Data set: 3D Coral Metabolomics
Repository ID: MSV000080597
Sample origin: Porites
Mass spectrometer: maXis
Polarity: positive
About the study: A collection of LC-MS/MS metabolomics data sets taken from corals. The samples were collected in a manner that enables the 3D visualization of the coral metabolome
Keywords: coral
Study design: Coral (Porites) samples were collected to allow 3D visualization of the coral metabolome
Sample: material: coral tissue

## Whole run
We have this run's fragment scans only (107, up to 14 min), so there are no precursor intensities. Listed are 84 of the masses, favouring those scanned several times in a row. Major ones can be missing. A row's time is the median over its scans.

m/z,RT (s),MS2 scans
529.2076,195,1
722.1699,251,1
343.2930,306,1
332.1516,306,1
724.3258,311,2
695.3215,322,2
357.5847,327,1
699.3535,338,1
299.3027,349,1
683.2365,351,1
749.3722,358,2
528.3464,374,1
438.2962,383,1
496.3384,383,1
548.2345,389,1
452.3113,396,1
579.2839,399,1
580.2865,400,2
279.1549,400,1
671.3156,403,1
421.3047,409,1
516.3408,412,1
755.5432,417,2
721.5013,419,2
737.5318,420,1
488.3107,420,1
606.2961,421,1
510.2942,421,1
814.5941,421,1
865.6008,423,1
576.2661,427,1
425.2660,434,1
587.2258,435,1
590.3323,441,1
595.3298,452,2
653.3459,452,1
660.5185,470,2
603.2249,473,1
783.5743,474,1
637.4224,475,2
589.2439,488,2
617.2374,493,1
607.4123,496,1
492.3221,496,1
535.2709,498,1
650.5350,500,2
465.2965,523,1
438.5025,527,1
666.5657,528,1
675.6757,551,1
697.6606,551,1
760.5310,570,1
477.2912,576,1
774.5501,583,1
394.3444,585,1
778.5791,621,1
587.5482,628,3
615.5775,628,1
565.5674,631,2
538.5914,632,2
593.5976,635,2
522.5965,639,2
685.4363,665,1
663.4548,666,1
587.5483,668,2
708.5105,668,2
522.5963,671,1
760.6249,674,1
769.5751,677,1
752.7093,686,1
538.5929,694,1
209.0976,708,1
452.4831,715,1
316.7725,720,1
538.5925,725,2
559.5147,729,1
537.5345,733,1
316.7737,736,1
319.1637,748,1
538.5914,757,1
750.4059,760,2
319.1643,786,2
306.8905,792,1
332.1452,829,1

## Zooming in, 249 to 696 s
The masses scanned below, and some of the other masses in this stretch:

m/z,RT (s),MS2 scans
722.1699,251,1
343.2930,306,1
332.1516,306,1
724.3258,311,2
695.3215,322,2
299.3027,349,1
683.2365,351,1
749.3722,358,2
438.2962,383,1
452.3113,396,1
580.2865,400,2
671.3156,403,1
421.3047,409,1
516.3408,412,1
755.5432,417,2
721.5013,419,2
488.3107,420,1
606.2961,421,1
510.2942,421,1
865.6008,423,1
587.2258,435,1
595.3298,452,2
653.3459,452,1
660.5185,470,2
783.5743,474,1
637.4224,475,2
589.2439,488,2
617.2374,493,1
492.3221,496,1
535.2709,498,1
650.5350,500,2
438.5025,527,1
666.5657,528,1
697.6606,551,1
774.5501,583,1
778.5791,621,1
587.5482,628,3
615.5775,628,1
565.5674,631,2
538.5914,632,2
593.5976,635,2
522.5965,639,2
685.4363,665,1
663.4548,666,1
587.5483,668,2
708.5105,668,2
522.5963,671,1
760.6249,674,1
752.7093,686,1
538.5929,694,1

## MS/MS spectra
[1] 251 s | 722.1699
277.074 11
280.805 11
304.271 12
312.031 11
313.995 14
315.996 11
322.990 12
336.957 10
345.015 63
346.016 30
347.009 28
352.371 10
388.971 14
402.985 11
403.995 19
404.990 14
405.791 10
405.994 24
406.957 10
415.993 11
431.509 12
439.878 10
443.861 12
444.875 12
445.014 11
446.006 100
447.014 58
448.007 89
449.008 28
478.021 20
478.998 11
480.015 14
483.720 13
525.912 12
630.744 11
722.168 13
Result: Candidate ion formulas, none certain: C28H37NO19P+ 0.09.

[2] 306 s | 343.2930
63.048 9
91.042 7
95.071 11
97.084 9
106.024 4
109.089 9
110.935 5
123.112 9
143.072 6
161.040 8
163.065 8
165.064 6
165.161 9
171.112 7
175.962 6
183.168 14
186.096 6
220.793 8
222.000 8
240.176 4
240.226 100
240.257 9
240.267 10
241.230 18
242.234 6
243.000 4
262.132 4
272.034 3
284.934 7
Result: The ion is C19H39N2O3+. This scan alone may not settle the call. Some main peaks are unassigned, so the spectrum may be mixed.

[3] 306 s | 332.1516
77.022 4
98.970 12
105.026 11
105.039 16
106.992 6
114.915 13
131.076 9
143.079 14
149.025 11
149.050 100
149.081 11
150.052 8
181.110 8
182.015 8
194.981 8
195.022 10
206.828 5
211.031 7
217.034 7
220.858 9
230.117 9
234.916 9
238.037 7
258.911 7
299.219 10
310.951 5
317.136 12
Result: Best ion formula, uncertain: C18H22NO5+. This scan alone may not settle the call. Some main peaks are unassigned, so the spectrum may be mixed.

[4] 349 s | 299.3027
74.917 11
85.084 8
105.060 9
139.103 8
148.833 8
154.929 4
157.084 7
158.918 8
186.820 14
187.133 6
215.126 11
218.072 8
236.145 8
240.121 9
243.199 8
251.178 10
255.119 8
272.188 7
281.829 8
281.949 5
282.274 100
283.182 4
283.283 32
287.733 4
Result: Best ion formula, uncertain: C18H39N2O+. This scan alone may not settle the call.

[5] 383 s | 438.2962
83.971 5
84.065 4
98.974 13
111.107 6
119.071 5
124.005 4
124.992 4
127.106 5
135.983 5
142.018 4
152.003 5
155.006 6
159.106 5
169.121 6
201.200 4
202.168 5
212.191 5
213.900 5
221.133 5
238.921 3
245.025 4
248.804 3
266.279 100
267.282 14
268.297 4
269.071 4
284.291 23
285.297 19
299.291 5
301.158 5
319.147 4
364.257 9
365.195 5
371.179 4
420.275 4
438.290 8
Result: Best ion formula, uncertain: C21H45NO6P+.

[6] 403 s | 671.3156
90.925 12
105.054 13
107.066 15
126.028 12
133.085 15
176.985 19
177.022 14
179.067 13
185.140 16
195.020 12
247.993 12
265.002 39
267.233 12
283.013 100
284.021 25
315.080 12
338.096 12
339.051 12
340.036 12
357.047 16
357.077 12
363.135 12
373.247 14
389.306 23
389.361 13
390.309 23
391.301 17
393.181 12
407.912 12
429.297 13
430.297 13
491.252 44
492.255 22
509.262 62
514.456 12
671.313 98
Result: Mass differences fit C6H10O5 to 509.262, C6H12O6 to 491.252. By mass alone: 105.054 C4H9O3+.

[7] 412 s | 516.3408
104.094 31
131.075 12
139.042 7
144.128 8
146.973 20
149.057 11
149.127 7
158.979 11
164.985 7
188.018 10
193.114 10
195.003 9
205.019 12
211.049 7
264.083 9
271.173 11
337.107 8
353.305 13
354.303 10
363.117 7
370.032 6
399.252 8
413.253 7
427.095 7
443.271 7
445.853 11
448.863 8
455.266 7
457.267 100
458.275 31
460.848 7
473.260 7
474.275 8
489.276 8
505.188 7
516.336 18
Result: A weak lead: LPC O-17:1, C25H52NO6P, [M+Na]+. This scan alone may not settle the call.
Peaks: m/z 195.003 C3H9NaO6P+; m/z 457.267 C22H43NaO6P+ (C3H9N lost)

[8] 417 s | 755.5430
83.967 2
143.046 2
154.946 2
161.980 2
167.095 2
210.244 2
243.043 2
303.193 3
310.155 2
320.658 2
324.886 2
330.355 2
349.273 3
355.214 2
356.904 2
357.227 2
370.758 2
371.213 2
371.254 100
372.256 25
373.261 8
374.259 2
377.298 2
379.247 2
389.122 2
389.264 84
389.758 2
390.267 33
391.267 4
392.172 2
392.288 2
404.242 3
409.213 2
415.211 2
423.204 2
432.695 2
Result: Best ion formula, uncertain: C44H76NaO8+.
Peaks: m/z 371.254 C22H36NaO3+; m/z 389.264 C22H38NaO4+

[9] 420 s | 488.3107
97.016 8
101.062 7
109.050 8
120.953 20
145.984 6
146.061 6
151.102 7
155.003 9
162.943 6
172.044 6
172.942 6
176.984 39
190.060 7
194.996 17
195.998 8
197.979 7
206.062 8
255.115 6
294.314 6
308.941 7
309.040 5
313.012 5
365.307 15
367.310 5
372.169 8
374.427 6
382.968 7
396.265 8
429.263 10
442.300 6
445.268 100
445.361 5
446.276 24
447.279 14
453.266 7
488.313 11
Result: A weak lead: LPE O-18:1, C23H48NO6P, [M+Na]+.
Peaks: m/z 146.061 C9H8NO+; m/z 190.060 C5H14NNaO3P+; m/z 294.314 C20H40N+; m/z 445.268 C21H43NaO6P+ (C2H5N lost); m/z 488.313 C23H48NNaO6P+ (precursor)

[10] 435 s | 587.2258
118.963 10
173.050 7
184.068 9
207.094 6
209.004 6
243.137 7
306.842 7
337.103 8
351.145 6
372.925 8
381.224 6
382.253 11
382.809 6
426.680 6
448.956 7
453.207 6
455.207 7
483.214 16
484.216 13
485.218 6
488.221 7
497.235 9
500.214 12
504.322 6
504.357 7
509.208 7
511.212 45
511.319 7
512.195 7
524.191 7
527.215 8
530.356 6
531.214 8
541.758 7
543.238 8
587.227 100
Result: Mass differences fit CO2 to 543.238, C2H5NO2 to 512.195.

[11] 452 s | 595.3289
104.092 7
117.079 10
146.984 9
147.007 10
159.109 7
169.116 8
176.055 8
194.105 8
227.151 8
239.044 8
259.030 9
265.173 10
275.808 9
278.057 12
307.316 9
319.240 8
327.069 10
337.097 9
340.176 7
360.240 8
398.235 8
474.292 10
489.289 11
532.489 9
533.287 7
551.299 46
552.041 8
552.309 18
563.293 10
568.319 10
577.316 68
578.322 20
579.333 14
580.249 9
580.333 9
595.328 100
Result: Best ion formula, uncertain: C36H43N4O4+.
Peaks: m/z 227.151 C10H19N4O2+; m/z 239.044 C13H7N2O3+; m/z 337.097 C22H13N2O2+; m/z 398.235 C24H32NO4+; m/z 474.292 C33H36N3+; m/z 533.287 C34H37N4O2+ (C2H6O2 lost); m/z 551.299 C34H39N4O3+ (C2H4O lost); m/z 568.319 C35H42N3O4+ (HCN lost); m/z 577.316 C36H41N4O3+ (H2O lost); m/z 595.328 C36H43N4O4+ (precursor)

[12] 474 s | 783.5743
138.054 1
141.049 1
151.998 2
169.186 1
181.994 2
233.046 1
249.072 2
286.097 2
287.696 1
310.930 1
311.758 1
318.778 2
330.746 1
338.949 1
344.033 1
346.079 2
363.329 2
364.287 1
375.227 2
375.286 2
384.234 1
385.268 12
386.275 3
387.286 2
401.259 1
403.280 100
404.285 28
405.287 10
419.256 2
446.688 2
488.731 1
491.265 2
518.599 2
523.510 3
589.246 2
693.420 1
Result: Best ion formula, uncertain: C46H80NaO8+.
Peaks: m/z 385.268 C23H38NaO3+; m/z 403.280 C23H40NaO4+

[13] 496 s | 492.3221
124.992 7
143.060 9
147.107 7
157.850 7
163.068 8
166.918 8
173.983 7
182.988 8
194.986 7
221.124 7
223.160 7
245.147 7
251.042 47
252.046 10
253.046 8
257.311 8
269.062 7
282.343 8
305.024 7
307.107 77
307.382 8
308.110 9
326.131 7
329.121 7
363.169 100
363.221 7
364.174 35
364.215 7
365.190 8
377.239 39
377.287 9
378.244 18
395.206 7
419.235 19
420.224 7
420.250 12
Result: Best ion formula, uncertain: C30H42N3O3+.
Peaks: m/z 143.060 C9H7N2+; m/z 307.107 C18H15N2O3+; m/z 363.169 C22H23N2O3+; m/z 377.287 C27H37O+; m/z 419.235 C26H31N2O3+ (C4H11N lost)

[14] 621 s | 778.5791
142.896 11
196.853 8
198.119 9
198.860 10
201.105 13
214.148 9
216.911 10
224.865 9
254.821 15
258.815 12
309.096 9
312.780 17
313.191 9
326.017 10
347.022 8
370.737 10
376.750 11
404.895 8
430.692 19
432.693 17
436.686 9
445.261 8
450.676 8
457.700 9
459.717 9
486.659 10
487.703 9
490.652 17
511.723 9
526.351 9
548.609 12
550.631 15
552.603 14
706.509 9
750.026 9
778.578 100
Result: Best ion formula, uncertain: C43H81NNaO9+. This ion alone may not settle the call. Some main peaks are unassigned, so the spectrum may be mixed.

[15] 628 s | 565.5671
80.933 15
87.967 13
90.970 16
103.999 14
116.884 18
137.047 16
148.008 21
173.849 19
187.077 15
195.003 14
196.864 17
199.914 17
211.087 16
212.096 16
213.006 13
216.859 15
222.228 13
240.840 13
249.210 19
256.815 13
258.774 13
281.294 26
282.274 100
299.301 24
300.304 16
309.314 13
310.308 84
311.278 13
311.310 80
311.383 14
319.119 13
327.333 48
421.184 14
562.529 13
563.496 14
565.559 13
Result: Best ion formula, uncertain: C36H73N2O2+. Some main peaks are unassigned, so the spectrum may be mixed.

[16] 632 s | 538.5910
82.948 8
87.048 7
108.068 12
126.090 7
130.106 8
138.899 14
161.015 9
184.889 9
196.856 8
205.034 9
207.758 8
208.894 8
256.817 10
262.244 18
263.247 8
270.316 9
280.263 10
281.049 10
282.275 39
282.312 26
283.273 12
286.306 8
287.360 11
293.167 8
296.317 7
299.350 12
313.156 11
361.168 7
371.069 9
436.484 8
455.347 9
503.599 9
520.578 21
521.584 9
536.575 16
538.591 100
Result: Best ion formula, uncertain: C36H76NO+.

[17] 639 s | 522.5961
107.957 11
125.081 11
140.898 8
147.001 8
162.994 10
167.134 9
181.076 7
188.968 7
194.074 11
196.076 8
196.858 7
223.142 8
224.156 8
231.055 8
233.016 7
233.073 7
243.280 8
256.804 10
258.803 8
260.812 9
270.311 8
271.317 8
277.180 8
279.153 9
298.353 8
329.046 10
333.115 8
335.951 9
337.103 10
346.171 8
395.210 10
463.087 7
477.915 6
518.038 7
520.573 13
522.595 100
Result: Best ion formula, uncertain: C36H76N+.

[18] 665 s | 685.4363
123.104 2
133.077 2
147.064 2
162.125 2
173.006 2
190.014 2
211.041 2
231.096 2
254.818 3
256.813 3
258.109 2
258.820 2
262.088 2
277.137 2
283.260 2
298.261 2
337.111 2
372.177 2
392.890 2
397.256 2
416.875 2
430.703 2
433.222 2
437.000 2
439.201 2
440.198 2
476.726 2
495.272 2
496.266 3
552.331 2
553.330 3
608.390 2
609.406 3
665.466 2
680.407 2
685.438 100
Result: The ion is C42H63NaO4P+. This ion alone may not settle the call.

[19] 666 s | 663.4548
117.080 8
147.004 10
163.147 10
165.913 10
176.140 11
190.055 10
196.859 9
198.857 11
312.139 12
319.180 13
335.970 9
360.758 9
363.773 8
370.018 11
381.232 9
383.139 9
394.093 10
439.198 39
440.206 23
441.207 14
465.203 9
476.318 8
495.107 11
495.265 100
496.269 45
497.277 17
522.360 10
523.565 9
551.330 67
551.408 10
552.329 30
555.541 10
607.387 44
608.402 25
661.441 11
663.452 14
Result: Likely Tris(2,4-di-tert-butylphenyl)phosphate, CC(C)(C)c1ccc(OP(=O)(Oc2ccc(C(C)(C)C)cc2C(C)(C)C)Oc2ccc(C(C)(C)C)cc2C(C)(C)C)c(C(C)(C)C)c1 (C42H63O4P, [M+H]+). Class: Organic phosphoric acids and derivatives.
Peaks: m/z 383.139 C22H24O4P+; m/z 495.265 C30H40O4P+; m/z 551.330 C34H48O4P+; m/z 607.387 C38H56O4P+ (C4H8 lost); m/z 663.452 C42H64O4P+ (precursor)
Structure candidates for C42H63O4P [M+H]+, most likely first: Tris(2,4-di-tert-butylphenyl)phosphate, CC(C)(C)c1ccc(OP(=O)(Oc2ccc(C(C)(C)C)cc2C(C)(C)C)Oc2ccc(C(C)(C)C)cc2C(C)(C)C)c(C(C)(C)C)c1 (0.78); something else (0.22)

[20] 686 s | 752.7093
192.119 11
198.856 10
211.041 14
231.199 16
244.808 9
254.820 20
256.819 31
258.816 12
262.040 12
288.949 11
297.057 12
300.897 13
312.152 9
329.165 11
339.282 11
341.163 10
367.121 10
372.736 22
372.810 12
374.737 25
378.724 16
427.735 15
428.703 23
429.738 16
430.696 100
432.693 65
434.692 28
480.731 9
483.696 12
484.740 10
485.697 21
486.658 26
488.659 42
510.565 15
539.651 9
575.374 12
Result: Best ion formula, uncertain: C47H94NO5+.

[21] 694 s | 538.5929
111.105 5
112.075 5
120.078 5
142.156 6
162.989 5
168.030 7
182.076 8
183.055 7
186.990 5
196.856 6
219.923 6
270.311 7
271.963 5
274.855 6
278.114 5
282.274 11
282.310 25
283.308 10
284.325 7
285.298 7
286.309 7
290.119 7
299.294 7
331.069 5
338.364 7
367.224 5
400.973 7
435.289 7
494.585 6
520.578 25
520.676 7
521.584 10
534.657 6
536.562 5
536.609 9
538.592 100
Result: Best ion formula, uncertain: C36H76NO+.

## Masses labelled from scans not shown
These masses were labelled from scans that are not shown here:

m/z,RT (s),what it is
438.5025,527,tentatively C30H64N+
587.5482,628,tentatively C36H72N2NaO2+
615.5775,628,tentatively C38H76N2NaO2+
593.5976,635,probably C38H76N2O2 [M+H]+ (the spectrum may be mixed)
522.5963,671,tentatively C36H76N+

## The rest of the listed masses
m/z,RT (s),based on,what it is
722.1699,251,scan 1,no label
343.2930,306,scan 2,probably C19H39N2O3+ (the spectrum may be mixed)
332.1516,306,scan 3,tentatively C18H22NO5+ (the spectrum may be mixed)
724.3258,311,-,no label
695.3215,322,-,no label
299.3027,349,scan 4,tentatively C18H39N2O+
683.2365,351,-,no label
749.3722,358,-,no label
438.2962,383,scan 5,tentatively C21H45NO6P+
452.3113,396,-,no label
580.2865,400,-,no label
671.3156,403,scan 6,no label
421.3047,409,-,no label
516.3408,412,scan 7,"tentatively LPC O-17:1, C25H52NO6P [M+Na]+"
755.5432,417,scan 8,tentatively C44H76NaO8+
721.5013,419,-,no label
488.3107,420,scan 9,"tentatively LPE O-18:1, C23H48NO6P [M+Na]+"
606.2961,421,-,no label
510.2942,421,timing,probably [M+2Na-H]+ of the molecule that gives 488.3107 (tentatively LPE O-18:1)
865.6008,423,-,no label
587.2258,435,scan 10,no label
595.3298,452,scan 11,tentatively C36H43N4O4+
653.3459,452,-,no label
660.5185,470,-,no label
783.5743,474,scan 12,tentatively C46H80NaO8+
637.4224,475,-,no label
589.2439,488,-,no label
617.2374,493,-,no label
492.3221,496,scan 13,tentatively C30H42N3O3+
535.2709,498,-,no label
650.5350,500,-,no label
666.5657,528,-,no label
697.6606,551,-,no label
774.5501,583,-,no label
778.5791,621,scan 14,tentatively C43H81NNaO9+ (the spectrum may be mixed)
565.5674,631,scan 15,tentatively C36H73N2O2+ (the spectrum may be mixed)
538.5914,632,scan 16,tentatively C36H76NO+
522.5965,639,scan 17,tentatively C36H76N+
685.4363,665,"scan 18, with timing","probably [M+Na]+ of the molecule that gives 663.4548 (likely Tris(2,4-di-tert-butylphenyl)phosphate), usually a lab contaminant"
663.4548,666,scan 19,"likely Tris(2,4-di-tert-butylphenyl)phosphate, C42H63O4P [M+H]+, usually a lab contaminant"
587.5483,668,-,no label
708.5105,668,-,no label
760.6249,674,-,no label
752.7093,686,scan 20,tentatively C47H94NO5+
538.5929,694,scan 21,tentatively C36H76NO+

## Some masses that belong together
- At 420 s, 2 masses probably come from one molecule, tentatively LPE O-18:1 (C23H48NO6P): 488.3107 [M+Na]+ and 510.2942 [M+2Na-H]+.
- At 666 s, 2 masses probably come from one molecule, likely Tris(2,4-di-tert-butylphenyl)phosphate (C42H63O4P), usually a lab contaminant: 663.4548 [M+H]+ and 685.4363 [M+Na]+.